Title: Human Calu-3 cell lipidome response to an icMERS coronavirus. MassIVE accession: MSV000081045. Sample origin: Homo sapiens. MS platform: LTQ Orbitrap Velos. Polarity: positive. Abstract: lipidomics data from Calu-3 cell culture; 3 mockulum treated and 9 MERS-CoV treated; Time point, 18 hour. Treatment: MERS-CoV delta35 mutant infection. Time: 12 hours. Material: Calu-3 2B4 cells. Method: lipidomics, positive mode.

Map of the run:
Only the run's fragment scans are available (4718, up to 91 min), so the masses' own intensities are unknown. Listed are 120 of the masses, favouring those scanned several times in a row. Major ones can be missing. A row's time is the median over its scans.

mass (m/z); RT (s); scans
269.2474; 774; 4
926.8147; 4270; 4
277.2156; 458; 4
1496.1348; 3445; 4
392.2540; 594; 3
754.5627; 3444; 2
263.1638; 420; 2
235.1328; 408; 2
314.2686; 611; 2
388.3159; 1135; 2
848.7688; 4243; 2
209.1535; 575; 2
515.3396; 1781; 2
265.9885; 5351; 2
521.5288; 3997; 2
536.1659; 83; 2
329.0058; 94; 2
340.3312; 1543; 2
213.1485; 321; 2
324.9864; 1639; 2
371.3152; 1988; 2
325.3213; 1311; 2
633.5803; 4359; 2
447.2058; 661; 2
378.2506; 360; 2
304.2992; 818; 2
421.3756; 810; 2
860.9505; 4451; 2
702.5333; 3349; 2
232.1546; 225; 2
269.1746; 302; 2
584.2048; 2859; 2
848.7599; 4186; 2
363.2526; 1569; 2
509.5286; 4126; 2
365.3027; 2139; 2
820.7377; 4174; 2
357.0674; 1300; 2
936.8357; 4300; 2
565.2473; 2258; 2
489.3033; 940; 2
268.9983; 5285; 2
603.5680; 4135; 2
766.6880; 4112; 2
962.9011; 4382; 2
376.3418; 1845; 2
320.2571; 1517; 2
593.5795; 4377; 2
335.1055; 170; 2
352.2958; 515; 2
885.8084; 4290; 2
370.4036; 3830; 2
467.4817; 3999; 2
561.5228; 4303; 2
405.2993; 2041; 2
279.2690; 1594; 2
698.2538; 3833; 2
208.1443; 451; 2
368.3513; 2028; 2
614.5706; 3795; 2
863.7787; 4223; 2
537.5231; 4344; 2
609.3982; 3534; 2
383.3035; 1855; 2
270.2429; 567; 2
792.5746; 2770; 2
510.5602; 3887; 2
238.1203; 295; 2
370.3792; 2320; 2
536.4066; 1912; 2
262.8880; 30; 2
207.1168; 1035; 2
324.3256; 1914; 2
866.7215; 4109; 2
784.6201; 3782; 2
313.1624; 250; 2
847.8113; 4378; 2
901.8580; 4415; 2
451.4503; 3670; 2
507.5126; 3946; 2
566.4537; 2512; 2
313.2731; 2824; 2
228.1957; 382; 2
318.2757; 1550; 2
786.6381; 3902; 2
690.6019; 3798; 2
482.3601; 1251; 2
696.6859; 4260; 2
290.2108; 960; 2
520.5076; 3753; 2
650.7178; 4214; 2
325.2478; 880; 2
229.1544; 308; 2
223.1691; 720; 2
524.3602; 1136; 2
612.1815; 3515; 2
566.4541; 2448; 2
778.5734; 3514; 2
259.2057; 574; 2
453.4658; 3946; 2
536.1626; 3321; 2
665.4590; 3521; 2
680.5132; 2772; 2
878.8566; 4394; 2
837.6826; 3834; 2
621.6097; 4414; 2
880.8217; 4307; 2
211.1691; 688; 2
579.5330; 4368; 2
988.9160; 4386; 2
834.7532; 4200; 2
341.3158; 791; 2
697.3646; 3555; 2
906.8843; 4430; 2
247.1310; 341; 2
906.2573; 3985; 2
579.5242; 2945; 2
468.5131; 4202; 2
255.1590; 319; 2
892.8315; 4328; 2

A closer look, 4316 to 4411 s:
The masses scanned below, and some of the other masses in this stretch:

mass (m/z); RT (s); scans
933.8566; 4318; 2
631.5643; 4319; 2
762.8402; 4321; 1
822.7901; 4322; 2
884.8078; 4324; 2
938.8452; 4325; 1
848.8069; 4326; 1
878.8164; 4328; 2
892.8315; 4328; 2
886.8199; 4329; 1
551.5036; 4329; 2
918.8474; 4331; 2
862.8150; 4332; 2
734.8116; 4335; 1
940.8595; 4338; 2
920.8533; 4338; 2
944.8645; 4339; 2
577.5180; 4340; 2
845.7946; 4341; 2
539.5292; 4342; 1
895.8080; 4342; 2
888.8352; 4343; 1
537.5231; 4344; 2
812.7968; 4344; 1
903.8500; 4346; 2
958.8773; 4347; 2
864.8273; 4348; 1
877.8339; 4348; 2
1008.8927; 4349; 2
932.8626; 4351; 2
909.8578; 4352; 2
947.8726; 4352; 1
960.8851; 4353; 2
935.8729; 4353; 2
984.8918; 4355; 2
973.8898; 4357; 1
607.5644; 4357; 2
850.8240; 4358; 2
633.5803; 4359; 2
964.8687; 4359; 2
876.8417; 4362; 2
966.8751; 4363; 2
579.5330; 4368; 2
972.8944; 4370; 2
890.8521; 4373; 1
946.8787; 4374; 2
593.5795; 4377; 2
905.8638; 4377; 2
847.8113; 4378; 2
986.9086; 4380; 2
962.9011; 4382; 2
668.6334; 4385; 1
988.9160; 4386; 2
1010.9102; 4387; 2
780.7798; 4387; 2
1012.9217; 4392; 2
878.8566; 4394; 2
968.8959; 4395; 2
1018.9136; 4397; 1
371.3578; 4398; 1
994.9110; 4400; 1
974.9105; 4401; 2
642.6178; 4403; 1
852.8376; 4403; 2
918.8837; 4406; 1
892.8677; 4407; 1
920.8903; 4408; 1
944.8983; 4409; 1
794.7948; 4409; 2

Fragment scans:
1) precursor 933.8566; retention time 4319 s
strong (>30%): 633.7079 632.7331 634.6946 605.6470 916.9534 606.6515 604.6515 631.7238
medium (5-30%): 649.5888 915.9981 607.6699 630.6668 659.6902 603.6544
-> Ion formula probably C58H113N2O6+. This scan alone may not settle the call.

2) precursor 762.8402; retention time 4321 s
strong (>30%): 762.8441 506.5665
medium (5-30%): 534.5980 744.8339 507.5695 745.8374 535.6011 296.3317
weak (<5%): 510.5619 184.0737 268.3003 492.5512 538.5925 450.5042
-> Tentatively hexadecyl-hydroxy-dioctadecylazanium, CCCCCCCCCCCCCCCCCC[N+](O)(CCCCCCCCCCCCCCCC)CCCCCCCCCCCCCCCCCC or a related isomer (C52H108NO, [M]+). (p = 0.68)

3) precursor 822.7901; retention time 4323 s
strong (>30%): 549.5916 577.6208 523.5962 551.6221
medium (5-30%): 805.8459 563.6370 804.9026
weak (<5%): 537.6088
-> Ion formula probably C52H104NO5+. This scan alone may not settle the call.

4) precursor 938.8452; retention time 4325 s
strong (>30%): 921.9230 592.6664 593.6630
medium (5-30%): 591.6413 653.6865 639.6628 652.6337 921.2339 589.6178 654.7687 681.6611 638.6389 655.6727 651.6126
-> Ion formula probably C61H110NO5+. The selected precursor is its M+2 isotope peak.

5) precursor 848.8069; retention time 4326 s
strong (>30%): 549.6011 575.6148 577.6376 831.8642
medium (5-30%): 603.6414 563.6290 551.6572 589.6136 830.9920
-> Ion formula probably C54H106NO5+. This scan alone may not settle the call.

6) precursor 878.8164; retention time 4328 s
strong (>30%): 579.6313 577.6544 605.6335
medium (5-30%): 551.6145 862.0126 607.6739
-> Ion formula probably C55H108NO6+. This scan alone may not settle the call. (p = 0.82)

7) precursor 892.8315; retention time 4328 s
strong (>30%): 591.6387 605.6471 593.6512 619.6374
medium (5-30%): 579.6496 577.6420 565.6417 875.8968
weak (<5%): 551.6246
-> Ion formula probably C56H110NO6+.

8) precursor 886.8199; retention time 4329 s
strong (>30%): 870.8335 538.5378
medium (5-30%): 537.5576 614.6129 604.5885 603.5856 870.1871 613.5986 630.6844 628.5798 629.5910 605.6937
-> Ion formula probably C57H108NO5+. This scan alone may not settle the call.

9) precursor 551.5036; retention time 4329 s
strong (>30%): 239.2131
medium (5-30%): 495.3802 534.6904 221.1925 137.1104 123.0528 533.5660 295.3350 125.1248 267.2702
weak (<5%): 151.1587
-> Ion formula C35H67O4+; adduct and structure open. This scan alone may not settle the call.

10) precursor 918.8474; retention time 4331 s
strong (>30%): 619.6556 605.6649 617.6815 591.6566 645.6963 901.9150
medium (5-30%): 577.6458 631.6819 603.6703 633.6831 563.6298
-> Ion formula probably C58H112NO6+.

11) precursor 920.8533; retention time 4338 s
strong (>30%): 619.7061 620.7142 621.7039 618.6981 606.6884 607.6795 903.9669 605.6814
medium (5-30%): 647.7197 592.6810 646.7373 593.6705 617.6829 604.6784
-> Ion formula probably C58H112NO6+. The selected precursor is its M+2 isotope peak.

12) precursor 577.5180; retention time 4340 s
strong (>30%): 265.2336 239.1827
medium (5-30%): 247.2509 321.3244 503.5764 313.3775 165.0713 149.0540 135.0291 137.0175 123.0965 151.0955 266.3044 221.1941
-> Ion formula C37H69O4+; adduct and structure open. This scan alone may not settle the call. Some main peaks are unassigned, so the spectrum may be mixed.

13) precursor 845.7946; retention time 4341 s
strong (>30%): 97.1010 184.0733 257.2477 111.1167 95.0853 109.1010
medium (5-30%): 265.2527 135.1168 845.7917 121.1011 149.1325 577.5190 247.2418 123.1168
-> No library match. No formula scored well. Low-mass fragments fit 135.1168 C10H15+, 111.1167 C8H15+, 109.1010 C8H13+, 97.1010 C7H13+, 95.0853 C7H11+.

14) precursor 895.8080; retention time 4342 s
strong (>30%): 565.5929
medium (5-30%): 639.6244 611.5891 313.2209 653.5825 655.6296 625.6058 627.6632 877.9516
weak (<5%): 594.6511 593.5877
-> Likely formula C59H106O5 ([M+H]+, ion C59H107O5+). (p = 0.88) Likely class: Glycerolipids. This scan alone may not settle the call.

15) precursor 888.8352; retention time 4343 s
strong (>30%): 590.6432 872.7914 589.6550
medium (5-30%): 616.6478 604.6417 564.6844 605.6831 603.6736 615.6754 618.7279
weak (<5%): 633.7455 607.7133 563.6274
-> Ion formula probably C57H110NO5+. This scan alone may not settle the call.

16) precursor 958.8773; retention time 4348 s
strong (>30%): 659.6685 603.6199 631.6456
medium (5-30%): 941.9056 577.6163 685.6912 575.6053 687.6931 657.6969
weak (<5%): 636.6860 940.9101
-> Ion formula probably C61H116NO6+. This scan alone may not settle the call.

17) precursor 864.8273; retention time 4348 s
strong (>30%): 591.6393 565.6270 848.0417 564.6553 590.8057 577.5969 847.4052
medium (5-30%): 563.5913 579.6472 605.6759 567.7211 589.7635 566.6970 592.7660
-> Ion formula probably C55H108NO5+. The selected precursor is its M+2 isotope peak.

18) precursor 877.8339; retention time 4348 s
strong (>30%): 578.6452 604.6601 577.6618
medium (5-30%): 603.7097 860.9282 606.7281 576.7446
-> Ion formula probably C55H109N2O5+. Another ion of the same compound would help confirm this.

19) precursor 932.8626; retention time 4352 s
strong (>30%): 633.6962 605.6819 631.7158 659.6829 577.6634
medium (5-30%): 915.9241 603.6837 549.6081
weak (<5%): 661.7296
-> Ion formula probably C59H114NO6+.

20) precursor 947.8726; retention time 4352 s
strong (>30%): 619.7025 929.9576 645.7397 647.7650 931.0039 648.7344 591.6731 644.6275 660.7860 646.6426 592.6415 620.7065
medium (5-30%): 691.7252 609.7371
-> Ion formula probably C59H115N2O6+. Another ion of the same compound would help confirm this.

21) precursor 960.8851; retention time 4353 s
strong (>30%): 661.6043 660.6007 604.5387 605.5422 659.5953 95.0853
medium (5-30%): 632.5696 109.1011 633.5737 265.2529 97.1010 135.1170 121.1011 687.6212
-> Ion formula C61H116NO6+; adduct and structure open. The selected precursor is its M+2 isotope peak.

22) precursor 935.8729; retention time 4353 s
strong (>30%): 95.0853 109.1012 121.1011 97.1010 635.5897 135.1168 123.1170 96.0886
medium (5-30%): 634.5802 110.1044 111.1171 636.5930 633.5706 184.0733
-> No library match. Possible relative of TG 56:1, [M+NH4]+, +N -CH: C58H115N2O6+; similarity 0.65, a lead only. No formula scored well. Low-mass fragments fit 135.1168 C10H15+, 121.1011 C9H13+, 109.1012 C8H13+, 97.1010 C7H13+, 95.0853 C7H11+.

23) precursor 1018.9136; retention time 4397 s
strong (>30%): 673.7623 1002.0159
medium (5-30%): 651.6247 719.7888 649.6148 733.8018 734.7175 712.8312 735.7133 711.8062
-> Ion formula probably C67H120NO5+. This scan alone may not settle the call.

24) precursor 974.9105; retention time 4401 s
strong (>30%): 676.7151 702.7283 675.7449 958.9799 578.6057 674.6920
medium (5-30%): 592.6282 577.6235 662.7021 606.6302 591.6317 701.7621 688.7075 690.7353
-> Ion formula probably C62H120NO6+.

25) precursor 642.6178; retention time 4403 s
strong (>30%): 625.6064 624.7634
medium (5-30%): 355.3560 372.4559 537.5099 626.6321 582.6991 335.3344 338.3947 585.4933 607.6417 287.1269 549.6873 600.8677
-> Ion formula probably C43H80NO2+.

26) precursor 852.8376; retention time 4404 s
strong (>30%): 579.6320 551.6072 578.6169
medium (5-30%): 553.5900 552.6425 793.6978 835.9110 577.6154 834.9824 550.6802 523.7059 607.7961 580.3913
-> Ion formula probably C54H110NO5+.

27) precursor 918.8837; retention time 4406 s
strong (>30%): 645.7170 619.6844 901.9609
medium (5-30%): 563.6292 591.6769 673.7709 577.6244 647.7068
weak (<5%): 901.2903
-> Ion formula probably C59H116NO5+. This scan alone may not settle the call.

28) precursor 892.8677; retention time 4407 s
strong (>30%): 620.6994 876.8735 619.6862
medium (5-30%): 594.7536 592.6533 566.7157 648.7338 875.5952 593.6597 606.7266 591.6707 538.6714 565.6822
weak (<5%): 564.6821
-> Ion formula probably C57H114NO5+. This scan alone may not settle the call.

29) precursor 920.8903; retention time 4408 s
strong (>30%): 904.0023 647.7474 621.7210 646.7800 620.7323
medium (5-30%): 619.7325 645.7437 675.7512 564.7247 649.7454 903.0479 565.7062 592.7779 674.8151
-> Ion formula probably C59H116NO5+. The selected precursor is its M+2 isotope peak.

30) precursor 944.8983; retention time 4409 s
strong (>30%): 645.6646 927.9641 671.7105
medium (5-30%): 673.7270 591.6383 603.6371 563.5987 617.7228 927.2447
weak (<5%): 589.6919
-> Ion formula probably C61H118NO5+. This scan alone may not settle the call.

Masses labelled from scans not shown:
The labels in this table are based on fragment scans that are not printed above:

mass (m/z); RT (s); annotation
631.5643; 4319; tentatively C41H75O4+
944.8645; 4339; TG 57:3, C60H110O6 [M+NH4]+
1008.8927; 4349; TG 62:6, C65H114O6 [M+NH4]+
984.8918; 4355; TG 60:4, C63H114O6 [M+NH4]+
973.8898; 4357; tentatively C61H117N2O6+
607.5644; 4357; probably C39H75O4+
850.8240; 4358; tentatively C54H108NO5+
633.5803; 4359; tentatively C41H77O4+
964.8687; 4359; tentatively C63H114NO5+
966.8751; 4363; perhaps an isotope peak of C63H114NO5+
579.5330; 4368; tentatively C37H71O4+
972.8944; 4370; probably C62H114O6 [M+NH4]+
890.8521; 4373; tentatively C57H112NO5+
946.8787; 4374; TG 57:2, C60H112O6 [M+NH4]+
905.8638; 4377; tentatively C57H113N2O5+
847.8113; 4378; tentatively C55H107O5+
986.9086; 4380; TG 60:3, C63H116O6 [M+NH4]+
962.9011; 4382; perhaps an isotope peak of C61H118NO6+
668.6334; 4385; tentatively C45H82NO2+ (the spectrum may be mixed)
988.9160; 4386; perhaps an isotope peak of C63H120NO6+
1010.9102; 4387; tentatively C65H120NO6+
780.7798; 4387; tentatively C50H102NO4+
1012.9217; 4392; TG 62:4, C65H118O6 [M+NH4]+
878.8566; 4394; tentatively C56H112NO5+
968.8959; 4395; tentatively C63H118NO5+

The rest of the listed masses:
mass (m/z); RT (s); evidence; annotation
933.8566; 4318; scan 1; tentatively C58H113N2O6+
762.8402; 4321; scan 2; tentatively hexadecyl-hydroxy-dioctadecylazanium or an isomer, C52H108NO [M]+, usually a lab contaminant
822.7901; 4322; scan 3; tentatively C52H104NO5+
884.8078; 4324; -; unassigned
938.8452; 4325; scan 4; perhaps an isotope peak of C61H110NO5+
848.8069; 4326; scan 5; tentatively C54H106NO5+
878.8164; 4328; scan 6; tentatively C55H108NO6+
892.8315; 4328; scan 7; tentatively C56H110NO6+
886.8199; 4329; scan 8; tentatively C57H108NO5+
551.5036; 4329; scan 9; probably C35H67O4+
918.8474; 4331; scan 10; tentatively C58H112NO6+
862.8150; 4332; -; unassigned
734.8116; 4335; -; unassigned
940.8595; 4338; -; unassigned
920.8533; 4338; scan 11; perhaps an isotope peak of C58H112NO6+
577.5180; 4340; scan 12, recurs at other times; probably C37H69O4+ (the spectrum may be mixed) (perhaps background, or a peak's tail)
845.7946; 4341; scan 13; unassigned
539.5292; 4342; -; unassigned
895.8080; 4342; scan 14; probably C59H106O5 [M+H]+
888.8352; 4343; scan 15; tentatively C57H110NO5+
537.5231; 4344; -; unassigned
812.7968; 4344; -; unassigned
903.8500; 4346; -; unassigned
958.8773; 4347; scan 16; tentatively C61H116NO6+
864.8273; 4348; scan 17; perhaps an isotope peak of C55H108NO5+
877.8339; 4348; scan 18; tentatively C55H109N2O5+
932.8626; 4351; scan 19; tentatively C59H114NO6+
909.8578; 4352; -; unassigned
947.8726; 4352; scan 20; tentatively C59H115N2O6+
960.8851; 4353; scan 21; perhaps an isotope peak of C61H116NO6+
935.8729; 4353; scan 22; unassigned
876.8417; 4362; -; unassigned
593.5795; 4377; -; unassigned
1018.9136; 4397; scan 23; tentatively C67H120NO5+
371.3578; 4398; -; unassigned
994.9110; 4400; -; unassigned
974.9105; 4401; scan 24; tentatively C62H120NO6+
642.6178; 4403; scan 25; tentatively C43H80NO2+
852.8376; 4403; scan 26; tentatively C54H110NO5+
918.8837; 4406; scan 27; tentatively C59H116NO5+
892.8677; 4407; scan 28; tentatively C57H114NO5+
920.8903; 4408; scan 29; perhaps an isotope peak of C59H116NO5+
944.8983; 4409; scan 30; tentatively C61H118NO5+
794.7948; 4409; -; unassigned